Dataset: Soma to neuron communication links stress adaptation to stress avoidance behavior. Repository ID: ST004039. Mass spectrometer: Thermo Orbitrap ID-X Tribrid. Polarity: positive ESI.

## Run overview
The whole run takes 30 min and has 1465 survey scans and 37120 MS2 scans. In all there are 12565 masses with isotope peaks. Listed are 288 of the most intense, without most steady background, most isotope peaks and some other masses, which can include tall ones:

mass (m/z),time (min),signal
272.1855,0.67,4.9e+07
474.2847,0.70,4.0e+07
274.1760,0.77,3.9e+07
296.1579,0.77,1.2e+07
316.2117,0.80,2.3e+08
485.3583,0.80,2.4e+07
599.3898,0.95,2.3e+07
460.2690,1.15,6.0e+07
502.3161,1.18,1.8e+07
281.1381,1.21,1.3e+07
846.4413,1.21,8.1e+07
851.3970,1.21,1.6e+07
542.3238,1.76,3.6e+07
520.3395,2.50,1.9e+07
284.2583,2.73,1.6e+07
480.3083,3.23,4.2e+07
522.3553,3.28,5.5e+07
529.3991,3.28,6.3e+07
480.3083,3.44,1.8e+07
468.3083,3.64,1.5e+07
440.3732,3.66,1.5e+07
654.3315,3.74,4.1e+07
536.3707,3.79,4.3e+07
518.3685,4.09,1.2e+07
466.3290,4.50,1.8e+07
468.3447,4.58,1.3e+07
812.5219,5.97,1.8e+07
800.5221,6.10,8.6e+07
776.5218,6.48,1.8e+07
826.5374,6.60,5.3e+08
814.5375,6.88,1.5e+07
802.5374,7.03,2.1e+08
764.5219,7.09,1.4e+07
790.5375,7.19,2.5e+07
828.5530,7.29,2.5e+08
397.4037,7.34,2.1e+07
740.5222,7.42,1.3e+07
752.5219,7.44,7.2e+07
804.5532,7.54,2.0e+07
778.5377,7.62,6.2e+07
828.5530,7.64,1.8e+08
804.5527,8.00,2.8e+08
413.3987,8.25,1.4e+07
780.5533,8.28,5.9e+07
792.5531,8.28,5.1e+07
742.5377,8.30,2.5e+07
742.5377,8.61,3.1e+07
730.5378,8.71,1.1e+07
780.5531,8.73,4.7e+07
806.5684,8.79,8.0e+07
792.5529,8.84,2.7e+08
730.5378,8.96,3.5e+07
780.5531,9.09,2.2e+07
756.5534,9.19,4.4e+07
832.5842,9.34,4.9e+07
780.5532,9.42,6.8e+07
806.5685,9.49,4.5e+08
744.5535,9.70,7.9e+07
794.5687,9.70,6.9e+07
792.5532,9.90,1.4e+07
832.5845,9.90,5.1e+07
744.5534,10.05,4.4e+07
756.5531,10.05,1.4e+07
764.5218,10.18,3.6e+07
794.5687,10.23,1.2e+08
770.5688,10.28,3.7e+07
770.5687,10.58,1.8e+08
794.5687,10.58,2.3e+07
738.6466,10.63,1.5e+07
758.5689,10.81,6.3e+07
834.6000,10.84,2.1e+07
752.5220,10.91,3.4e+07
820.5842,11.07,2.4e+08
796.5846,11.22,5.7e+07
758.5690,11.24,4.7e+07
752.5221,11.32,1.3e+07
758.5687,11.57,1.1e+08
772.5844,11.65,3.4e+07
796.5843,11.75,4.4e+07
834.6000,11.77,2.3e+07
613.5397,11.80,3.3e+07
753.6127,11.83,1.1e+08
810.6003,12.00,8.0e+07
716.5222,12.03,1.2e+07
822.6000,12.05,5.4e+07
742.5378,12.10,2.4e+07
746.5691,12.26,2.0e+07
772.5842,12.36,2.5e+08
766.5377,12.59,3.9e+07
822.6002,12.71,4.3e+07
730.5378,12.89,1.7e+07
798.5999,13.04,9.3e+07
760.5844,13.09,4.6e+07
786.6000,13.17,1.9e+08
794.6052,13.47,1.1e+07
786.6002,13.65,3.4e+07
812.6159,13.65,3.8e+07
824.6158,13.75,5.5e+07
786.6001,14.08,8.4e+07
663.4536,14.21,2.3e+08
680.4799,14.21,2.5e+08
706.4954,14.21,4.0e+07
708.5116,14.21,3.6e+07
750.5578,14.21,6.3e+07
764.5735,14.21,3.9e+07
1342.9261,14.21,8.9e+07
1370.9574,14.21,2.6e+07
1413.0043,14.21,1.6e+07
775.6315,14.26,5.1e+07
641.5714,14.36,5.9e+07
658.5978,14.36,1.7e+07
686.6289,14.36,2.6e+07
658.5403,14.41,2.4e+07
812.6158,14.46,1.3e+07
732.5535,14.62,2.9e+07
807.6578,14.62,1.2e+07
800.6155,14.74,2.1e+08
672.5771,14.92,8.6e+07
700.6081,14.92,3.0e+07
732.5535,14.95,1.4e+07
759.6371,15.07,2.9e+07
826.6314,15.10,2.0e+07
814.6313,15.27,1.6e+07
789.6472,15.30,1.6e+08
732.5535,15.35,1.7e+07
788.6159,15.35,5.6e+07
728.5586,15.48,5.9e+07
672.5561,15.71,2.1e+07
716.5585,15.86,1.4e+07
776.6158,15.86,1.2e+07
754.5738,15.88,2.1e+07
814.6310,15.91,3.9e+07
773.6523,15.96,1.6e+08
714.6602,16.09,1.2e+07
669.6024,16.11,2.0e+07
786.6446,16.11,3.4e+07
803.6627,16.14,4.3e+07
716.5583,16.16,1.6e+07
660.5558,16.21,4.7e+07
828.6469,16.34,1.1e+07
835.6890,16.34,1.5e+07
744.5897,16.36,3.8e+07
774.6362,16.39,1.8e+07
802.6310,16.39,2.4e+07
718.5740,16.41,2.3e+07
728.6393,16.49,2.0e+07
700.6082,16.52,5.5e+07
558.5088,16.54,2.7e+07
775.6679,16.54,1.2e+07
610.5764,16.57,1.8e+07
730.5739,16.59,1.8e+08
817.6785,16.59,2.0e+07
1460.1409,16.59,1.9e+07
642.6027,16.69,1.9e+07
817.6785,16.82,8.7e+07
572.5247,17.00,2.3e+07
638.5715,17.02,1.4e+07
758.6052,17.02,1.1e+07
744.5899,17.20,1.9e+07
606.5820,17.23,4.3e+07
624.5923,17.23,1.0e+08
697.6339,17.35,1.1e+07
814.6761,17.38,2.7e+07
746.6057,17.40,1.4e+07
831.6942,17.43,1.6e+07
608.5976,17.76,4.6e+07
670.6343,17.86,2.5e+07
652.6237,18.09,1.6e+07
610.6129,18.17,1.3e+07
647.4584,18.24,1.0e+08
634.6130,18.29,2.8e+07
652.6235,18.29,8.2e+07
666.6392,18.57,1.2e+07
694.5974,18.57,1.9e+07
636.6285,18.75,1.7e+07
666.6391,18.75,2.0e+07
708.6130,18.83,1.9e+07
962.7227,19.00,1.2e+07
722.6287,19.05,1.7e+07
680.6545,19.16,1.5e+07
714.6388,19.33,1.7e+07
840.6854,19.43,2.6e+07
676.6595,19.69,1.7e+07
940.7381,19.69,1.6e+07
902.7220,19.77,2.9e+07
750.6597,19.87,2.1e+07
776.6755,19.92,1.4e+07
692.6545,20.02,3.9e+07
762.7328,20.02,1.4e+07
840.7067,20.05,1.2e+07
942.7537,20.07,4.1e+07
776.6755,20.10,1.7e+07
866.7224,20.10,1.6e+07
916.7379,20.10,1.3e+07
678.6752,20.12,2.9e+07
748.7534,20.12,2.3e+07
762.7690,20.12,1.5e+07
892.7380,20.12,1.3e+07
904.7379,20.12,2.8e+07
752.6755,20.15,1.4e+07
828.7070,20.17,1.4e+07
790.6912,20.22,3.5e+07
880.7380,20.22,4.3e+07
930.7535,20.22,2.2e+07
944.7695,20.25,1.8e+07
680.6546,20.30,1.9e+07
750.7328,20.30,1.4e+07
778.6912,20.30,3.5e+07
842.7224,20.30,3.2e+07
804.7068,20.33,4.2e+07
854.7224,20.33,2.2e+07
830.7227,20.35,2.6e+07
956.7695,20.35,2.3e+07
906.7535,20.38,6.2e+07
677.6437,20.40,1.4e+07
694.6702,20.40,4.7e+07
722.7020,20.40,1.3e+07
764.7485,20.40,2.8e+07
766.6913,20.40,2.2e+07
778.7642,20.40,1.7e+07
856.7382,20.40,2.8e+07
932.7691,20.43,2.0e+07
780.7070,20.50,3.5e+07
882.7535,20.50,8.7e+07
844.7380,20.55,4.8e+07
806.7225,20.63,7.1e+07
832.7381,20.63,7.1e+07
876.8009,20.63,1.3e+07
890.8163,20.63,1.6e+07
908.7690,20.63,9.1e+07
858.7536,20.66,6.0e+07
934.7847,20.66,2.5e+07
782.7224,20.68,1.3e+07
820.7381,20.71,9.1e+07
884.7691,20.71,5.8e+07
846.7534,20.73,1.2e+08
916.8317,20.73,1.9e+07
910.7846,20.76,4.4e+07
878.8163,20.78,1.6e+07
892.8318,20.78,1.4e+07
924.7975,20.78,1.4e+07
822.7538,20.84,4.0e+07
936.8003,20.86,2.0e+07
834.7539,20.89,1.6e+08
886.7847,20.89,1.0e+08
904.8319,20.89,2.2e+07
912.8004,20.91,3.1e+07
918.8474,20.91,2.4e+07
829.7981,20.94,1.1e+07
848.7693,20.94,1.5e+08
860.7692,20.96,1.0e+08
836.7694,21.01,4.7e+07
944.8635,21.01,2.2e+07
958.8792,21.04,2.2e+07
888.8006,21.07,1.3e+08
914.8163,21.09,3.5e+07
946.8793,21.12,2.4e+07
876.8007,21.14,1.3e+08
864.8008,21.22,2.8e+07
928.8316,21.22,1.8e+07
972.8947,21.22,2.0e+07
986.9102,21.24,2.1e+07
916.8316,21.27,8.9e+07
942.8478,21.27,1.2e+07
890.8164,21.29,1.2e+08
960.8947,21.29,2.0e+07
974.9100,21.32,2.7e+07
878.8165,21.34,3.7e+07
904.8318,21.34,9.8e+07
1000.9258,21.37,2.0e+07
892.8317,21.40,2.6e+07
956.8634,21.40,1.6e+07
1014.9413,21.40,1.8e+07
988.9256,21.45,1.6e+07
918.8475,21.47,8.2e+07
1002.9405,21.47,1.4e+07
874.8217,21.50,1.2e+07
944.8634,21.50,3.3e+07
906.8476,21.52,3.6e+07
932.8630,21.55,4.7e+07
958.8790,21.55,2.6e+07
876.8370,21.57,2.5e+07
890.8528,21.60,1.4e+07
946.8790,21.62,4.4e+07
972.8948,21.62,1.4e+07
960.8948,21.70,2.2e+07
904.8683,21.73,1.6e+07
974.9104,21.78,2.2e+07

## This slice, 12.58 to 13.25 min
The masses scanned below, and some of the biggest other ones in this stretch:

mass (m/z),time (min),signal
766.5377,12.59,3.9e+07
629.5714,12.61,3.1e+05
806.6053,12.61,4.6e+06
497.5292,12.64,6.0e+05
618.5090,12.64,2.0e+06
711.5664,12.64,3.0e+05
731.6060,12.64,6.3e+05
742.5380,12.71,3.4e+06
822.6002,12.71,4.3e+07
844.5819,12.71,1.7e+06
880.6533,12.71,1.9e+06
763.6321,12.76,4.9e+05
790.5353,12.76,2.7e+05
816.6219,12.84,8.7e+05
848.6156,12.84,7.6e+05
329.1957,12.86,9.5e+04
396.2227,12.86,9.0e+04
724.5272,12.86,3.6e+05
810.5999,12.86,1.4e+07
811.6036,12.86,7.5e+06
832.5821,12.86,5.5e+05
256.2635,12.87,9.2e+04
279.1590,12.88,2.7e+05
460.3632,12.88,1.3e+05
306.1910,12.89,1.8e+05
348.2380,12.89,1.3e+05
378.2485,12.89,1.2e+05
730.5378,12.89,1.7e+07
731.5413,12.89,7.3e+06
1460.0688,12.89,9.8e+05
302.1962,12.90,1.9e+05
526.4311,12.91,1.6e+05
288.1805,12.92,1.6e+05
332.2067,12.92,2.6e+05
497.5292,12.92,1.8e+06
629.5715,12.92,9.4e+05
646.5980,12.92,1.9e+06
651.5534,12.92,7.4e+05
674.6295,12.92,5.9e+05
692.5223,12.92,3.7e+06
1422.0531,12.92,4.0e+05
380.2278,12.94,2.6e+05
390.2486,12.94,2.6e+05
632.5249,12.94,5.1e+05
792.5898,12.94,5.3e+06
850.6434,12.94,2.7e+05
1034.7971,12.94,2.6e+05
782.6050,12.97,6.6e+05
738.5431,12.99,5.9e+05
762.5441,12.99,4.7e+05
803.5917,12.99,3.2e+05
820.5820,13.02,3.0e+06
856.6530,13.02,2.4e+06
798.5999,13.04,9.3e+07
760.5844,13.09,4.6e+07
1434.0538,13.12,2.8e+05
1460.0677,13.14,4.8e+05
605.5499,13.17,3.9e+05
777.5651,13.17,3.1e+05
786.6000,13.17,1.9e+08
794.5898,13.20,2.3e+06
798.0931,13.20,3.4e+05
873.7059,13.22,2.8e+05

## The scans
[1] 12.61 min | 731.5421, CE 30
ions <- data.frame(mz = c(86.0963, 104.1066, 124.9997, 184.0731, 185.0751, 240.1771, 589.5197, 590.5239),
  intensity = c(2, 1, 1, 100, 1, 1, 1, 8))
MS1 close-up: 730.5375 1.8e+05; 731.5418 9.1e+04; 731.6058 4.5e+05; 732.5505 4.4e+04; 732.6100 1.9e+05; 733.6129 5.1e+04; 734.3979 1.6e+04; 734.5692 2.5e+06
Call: Ion formula C40H77NO8P+; adduct and structure open. Class: Glycerophospholipids. What was isolated is the M+1 isotope of that ion. The spectrum may be mixed.

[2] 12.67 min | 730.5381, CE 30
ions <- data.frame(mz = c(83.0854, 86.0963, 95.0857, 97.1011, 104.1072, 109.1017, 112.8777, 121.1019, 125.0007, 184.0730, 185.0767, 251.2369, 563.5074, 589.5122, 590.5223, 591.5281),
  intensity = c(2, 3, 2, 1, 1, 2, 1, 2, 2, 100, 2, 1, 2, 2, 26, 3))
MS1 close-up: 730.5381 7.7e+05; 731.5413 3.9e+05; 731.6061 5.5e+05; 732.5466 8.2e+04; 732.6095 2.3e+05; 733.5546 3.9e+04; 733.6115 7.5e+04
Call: Fragments are those of a phosphatidylcholine. Mass fits PC 32:2, C40H76NO8P, as [M+H]+. Sum composition; the individual chains are not resolved.
Peak assignments:
m/z 184.0730 C5H15NO4P+

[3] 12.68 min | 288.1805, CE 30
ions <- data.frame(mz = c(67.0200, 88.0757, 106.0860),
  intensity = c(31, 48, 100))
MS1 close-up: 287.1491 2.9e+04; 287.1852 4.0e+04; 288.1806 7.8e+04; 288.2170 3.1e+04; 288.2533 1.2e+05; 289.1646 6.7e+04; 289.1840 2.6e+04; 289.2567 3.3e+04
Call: Ion formula C14H26NO5+; adduct and structure open. This scan alone may not settle the call. The spectrum may be mixed.
Peak assignments:
m/z 88.0757 C4H10NO+
m/z 106.0860 C4H12NO2+ (C10H14O3 lost)

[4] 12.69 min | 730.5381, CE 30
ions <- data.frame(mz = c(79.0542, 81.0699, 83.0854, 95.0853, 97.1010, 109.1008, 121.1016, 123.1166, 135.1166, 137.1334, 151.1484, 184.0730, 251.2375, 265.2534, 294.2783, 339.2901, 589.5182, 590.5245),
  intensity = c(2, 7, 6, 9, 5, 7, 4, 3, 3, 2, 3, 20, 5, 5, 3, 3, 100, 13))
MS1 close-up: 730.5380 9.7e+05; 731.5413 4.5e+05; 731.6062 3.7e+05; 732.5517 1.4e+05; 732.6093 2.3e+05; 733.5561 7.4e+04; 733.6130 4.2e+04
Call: Ion formula C40H77NO8P+; adduct and structure open.
Peak assignments:
m/z 81.0699 C6H9+
m/z 83.0854 C6H11+
m/z 95.0853 C7H11+
m/z 97.1010 C7H13+
m/z 109.1008 C8H13+
m/z 121.1016 C9H13+
m/z 184.0730 C5H15NO4P+
m/z 589.5182 C38H69O4+ (C2H8NO4P lost)

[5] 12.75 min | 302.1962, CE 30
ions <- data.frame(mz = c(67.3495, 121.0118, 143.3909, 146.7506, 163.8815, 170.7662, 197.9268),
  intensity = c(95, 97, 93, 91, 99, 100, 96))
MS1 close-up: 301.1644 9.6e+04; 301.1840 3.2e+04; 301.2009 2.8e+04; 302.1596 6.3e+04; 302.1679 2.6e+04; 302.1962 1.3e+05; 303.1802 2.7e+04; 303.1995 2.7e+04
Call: Best ion formula, uncertain: C15H28NO5+. This scan alone may not settle the call. Some main peaks are unassigned, so the spectrum may be mixed.

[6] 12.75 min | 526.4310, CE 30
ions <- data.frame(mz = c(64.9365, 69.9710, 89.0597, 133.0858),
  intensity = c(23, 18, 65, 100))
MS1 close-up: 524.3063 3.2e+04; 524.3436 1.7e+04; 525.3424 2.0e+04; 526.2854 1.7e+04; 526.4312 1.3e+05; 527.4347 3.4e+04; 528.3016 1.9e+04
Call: Ion C27H60NO8+, likely [M+NH4]+ of C27H56O8; structure open.
Candidates for C27H56O8 [M+NH4]+, with the chance of each:
0.10 CCCCCCCCCCCCCOCCOCCOCCOCCOCCOCCOCCO
0.03 CCCCCCCOCCOCCOCCOCCOCCOCCOCCOCCCCCC
0.87 none of these

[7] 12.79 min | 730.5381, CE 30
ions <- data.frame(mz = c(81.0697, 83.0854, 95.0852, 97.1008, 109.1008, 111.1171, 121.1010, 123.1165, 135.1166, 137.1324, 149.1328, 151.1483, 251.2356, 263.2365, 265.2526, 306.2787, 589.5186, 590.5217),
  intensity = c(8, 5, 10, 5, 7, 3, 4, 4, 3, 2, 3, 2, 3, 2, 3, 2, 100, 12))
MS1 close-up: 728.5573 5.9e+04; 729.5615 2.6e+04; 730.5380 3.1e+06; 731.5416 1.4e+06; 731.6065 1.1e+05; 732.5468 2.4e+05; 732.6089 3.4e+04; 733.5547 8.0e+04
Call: phosphatidylethanolamine; PE 35:2; C40H76NO8P; [M+H]+. Sum composition; the individual chains are not resolved.
Peak assignments:
m/z 81.0697 C6H9+
m/z 83.0854 C6H11+
m/z 95.0852 C7H11+
m/z 97.1008 C7H13+
m/z 109.1008 C8H13+
m/z 123.1165 C9H15+
m/z 589.5186 C38H69O4+ (C2H8NO4P lost)

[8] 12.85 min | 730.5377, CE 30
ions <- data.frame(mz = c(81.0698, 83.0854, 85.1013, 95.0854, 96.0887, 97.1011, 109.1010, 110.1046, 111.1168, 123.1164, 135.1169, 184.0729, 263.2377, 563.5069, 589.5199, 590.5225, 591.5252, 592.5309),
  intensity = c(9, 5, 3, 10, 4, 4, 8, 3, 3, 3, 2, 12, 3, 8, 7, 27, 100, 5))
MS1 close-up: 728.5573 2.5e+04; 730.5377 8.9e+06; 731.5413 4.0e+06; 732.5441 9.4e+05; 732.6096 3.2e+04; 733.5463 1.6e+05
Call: Ion formula C40H77NO8P+; adduct and structure open. Class: Glycerophospholipids.
Peak assignments:
m/z 81.0698 C6H9+
m/z 83.0854 C6H11+
m/z 95.0854 C7H11+
m/z 109.1010 C8H13+
m/z 184.0729 C5H15NO4P+

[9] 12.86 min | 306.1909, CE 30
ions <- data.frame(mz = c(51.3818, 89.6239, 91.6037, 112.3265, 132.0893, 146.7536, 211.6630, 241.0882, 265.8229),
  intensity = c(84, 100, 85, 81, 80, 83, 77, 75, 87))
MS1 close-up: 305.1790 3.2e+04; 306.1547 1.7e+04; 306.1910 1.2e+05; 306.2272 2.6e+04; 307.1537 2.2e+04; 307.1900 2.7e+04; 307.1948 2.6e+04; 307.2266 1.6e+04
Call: Best ion formula, uncertain: C14H28NO6+. This ion alone may not settle the call. Some main peaks are unassigned, so the spectrum may be mixed.

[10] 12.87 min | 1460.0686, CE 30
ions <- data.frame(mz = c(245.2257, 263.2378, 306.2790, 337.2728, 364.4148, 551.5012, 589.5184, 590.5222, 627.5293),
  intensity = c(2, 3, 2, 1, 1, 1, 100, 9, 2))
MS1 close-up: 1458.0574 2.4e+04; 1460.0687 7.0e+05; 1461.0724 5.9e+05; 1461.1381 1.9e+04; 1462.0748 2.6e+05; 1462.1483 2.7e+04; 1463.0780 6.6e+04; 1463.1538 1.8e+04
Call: This mass peaks at the same time as that of scan 2, and together they fit one molecule, C40H76NO8P, as [M+H]+ there and [2M+H]+ here. So this ion is probably C80H153N2O16P2+.

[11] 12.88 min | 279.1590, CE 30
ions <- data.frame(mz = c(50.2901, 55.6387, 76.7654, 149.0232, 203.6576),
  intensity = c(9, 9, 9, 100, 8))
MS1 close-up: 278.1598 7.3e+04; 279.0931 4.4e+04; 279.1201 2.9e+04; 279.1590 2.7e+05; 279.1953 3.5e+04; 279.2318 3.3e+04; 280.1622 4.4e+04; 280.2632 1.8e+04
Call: Ion formula C16H23O4+; adduct and structure open. Class: Benzene and substituted derivatives. This scan alone may not settle the call.
Peak assignments:
m/z 149.0232 C8H5O3+ (C8H18O lost)
Candidates for C16H22O4 [M+H]+, with the chance of each:
0.29 Dibutyl phthalate, CCCCOC(=O)c1ccccc1C(=O)OCCCC
0.07 Diisobutyl phthalate, CC(C)COC(=O)c1ccccc1C(=O)OCC(C)C
0.05 Octyl hydrogen phthalate, CCCCCCCCOC(=O)c1ccccc1C(=O)O
0.59 none of these

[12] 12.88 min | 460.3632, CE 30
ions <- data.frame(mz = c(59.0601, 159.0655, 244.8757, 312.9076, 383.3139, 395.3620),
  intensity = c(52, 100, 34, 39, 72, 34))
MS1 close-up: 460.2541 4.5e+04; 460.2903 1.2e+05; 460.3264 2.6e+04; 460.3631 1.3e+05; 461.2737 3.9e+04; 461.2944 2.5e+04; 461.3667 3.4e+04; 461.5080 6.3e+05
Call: Best ion formula, uncertain: C25H50NO6+. The spectrum may be mixed.
Peak assignments:
m/z 159.0655 C7H11O4+
m/z 383.3139 C23H43O4+ (C2H7NO2 lost)

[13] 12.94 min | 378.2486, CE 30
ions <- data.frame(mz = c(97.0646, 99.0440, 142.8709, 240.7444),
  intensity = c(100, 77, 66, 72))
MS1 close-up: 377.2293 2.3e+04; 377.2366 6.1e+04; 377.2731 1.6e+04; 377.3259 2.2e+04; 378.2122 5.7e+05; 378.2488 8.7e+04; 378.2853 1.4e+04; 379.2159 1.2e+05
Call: Best ion formula, uncertain: C18H36NO7+. The spectrum may be mixed.
Peak assignments:
m/z 97.0646 C6H9O+
m/z 99.0440 C5H7O2+

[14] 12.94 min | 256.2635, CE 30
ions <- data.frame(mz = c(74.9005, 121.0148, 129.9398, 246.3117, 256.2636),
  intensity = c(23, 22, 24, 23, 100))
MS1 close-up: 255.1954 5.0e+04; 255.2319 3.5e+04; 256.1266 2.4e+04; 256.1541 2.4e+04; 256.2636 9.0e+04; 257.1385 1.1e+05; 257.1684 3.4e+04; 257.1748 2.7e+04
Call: Best ion formula, uncertain: C16H34NO+. The spectrum may be mixed.

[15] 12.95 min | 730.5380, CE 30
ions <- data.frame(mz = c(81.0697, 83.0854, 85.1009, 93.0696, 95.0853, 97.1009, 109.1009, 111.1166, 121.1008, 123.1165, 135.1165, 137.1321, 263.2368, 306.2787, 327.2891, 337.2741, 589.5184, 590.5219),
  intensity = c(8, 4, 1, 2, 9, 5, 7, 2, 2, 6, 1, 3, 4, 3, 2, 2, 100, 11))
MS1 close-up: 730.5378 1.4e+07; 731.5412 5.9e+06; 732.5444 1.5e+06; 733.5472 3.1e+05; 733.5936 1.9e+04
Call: PE 35:2, C40H76NO8P, [M+H]+; phosphatidylethanolamine by its class-specific fragments.
Peak assignments:
m/z 81.0697 C6H9+
m/z 83.0854 C6H11+
m/z 95.0853 C7H11+
m/z 97.1009 C7H13+
m/z 109.1009 C8H13+
m/z 123.1165 C9H15+
m/z 263.2368 C18H31O+
m/z 589.5184 C38H69O4+ (C2H8NO4P lost)

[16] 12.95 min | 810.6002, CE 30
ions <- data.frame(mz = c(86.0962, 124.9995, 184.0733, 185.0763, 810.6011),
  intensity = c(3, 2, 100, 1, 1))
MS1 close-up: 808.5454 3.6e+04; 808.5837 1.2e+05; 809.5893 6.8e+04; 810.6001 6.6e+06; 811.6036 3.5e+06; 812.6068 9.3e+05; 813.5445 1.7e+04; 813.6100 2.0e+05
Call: Ion C46H85NO8P+, likely [M+H]+ of C46H84NO8P; structure open. Class: Glycerophospholipids.
Peak assignments:
m/z 184.0733 C5H15NO4P+
m/z 810.6011 precursor

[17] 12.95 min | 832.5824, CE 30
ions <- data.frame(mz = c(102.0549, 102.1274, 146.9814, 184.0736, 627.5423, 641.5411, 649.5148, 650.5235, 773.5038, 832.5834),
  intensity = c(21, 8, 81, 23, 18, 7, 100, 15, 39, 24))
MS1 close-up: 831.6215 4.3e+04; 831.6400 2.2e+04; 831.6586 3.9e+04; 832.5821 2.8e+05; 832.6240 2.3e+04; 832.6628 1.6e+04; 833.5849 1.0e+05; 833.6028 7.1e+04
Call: Ion C46H84NNaO8P+, likely [M+Na]+ of C46H84NO8P; structure open. Class: Glycerophospholipids.
Peak assignments:
m/z 102.0549 C4H8NO2+
m/z 102.1274 C6H16N+
m/z 146.9814 C2H5NaO4P+
m/z 650.5235 C37H74NNaO4P+ (C9H10O4 lost)
m/z 832.5834 precursor

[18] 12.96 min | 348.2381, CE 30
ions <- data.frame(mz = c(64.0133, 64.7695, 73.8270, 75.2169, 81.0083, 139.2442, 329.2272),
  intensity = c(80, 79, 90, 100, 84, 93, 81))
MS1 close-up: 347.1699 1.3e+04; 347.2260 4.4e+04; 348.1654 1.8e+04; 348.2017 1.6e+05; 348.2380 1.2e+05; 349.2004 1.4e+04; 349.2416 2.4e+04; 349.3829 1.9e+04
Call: Best ion formula, uncertain: C17H34NO6+. This ion alone may not settle the call. Some main peaks are unassigned, so the spectrum may be mixed. The spectrum may be mixed.

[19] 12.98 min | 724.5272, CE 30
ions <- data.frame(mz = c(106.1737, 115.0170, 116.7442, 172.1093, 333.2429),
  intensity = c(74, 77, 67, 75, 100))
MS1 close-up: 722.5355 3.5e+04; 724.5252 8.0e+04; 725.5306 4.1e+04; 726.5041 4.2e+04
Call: Best ion formula, uncertain: C41H75NO7P+. Class: Glycerophospholipids.

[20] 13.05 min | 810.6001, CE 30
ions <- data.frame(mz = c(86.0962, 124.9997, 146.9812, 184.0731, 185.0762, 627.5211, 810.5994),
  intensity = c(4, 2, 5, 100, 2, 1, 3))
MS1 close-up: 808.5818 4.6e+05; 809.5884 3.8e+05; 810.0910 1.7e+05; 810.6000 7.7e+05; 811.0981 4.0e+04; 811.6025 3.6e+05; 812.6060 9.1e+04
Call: Ion C46H85NO8P+, likely [M+H]+ of C46H84NO8P; structure open. Class: Glycerophospholipids.
Peak assignments:
m/z 86.0962 C5H12N+
m/z 184.0731 C5H15NO4P+
m/z 810.5994 precursor

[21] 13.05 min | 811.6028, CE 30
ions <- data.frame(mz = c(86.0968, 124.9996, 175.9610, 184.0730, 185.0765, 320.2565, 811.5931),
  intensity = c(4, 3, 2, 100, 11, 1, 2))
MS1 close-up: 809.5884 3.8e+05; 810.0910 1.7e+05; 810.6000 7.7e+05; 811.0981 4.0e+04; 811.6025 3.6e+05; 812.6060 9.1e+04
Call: [M+H]+ of PC 38:4, C46H84NO8P. What was isolated is the M+1 isotope of that ion.

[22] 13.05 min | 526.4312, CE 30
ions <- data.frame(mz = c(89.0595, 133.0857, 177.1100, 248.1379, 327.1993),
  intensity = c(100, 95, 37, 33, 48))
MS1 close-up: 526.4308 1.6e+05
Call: Tentatively CCCCCCCCCCCCCOCCOCCOCCOCCOCCOCCOCCO or a related isomer (C27H56O8, [M+NH4]+). Class: Organooxygen compounds.
Candidates for C27H56O8 [M+NH4]+, with the chance of each:
0.28 CCCCCCCCCCCCCOCCOCCOCCOCCOCCOCCOCCO
0.72 none of these

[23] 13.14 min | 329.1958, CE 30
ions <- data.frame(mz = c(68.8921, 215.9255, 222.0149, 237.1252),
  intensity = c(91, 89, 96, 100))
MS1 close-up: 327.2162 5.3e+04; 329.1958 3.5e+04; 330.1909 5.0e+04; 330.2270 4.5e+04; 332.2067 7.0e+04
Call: Best ion formula, uncertain: C17H29O6+. This ion alone may not settle the call. Some main peaks are unassigned, so the spectrum may be mixed.

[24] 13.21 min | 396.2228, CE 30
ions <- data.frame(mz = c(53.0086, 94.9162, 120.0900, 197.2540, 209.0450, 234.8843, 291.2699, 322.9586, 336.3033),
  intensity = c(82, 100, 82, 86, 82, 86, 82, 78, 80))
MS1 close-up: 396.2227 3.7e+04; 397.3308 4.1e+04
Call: Best ion formula, uncertain: C17H34NO9+. This ion alone may not settle the call. Some main peaks are unassigned, so the spectrum may be mixed.

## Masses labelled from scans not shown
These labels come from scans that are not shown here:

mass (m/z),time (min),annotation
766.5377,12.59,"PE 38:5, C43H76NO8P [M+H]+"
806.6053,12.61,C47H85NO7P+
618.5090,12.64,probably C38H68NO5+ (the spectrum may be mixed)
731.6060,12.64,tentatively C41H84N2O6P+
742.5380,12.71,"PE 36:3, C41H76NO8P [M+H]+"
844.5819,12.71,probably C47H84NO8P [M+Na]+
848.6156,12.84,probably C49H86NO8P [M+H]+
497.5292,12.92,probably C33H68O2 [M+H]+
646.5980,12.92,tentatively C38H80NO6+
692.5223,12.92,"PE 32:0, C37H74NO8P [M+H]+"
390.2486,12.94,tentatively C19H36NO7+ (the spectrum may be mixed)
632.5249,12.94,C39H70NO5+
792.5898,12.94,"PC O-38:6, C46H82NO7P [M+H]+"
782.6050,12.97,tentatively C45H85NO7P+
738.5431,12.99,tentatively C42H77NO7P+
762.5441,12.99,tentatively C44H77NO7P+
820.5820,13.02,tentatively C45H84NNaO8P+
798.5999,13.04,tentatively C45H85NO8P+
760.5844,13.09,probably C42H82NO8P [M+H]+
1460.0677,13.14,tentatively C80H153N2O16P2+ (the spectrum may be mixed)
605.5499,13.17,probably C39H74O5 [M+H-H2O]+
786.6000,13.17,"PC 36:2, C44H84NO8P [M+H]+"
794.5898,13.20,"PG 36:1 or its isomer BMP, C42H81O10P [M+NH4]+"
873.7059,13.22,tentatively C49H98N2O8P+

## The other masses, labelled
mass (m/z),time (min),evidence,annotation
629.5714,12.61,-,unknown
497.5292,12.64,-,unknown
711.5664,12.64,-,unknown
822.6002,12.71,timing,probably [M+H]+ of the molecule that gives 844.5819 (C47H84NO8P)
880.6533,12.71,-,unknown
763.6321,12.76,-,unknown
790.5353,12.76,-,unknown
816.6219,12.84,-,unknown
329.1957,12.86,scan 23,tentatively C17H29O6+ (the spectrum may be mixed)
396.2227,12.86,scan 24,tentatively C17H34NO9+ (the spectrum may be mixed)
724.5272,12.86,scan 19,tentatively C41H75NO7P+
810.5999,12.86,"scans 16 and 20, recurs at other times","probably C46H84NO8P [M+H]+ (perhaps background, or a peak's tail)"
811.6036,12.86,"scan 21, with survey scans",probably an isotope peak of 810.5999
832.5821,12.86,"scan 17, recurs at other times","probably C46H84NO8P [M+Na]+ (perhaps background, or a peak's tail)"
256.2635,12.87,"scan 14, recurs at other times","tentatively C16H34NO+ (the spectrum may be mixed) (perhaps background, or a peak's tail)"
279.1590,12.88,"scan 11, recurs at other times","probably C16H23O4+ (perhaps background, or a peak's tail)"
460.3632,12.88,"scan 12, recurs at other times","tentatively C25H50NO6+ (the spectrum may be mixed) (perhaps background, or a peak's tail)"
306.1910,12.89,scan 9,tentatively C14H28NO6+ (the spectrum may be mixed)
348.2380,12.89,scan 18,tentatively C17H34NO6+ (the spectrum may be mixed)
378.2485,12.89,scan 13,tentatively C18H36NO7+ (the spectrum may be mixed)
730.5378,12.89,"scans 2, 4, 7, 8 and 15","PC 32:2, C40H76NO8P [M+H]+"
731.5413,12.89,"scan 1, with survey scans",probably an isotope peak of 730.5378
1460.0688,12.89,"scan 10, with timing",probably [2M+H]+ of the molecule that gives 730.5378 (PC 32:2)
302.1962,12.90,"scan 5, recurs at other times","tentatively C15H28NO5+ (the spectrum may be mixed) (perhaps background, or a peak's tail)"
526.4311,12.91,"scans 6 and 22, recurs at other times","tentatively CCCCCCCCCCCCCOCCOCCOCCOCCOCCOCCOCCO or an isomer, C27H56O8 [M+NH4]+, usually a lab contaminant (perhaps background, or a peak's tail)"
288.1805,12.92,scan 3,probably C14H26NO5+ (the spectrum may be mixed)
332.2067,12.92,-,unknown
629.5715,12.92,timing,probably [M+H]+ of the molecule that gives 646.5980 (tentatively C38H76O6)
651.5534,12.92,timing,probably [M+Na]+ of the molecule that gives 646.5980 (tentatively C38H76O6)
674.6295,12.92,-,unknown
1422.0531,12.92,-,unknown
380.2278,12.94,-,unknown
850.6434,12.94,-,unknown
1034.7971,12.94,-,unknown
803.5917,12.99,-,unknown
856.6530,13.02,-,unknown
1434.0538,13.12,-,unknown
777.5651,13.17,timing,probably [M+H]+ of the molecule that gives 794.5898 (PG 36:1 or its isomer BMP)
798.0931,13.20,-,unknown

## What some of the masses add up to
- At 12.71 min, 2 masses probably come from one molecule, C47H84NO8P: 844.5819 [M+Na]+ and 822.6002 [M+H]+.
- At 12.89 min, 2 masses probably come from one molecule, PC 32:2 (C40H76NO8P): 730.5378 [M+H]+ and 1460.0688 [2M+H]+.
- At 12.92 min, 3 masses probably come from one molecule, C38H76O6: 646.5980 [M+NH4]+, 629.5715 [M+H]+ and 651.5534 [M+Na]+.
- At 13.20 min, 2 masses probably come from one molecule, PG 36:1 or its isomer BMP (C42H81O10P): 794.5898 [M+NH4]+ and 777.5651 [M+H]+.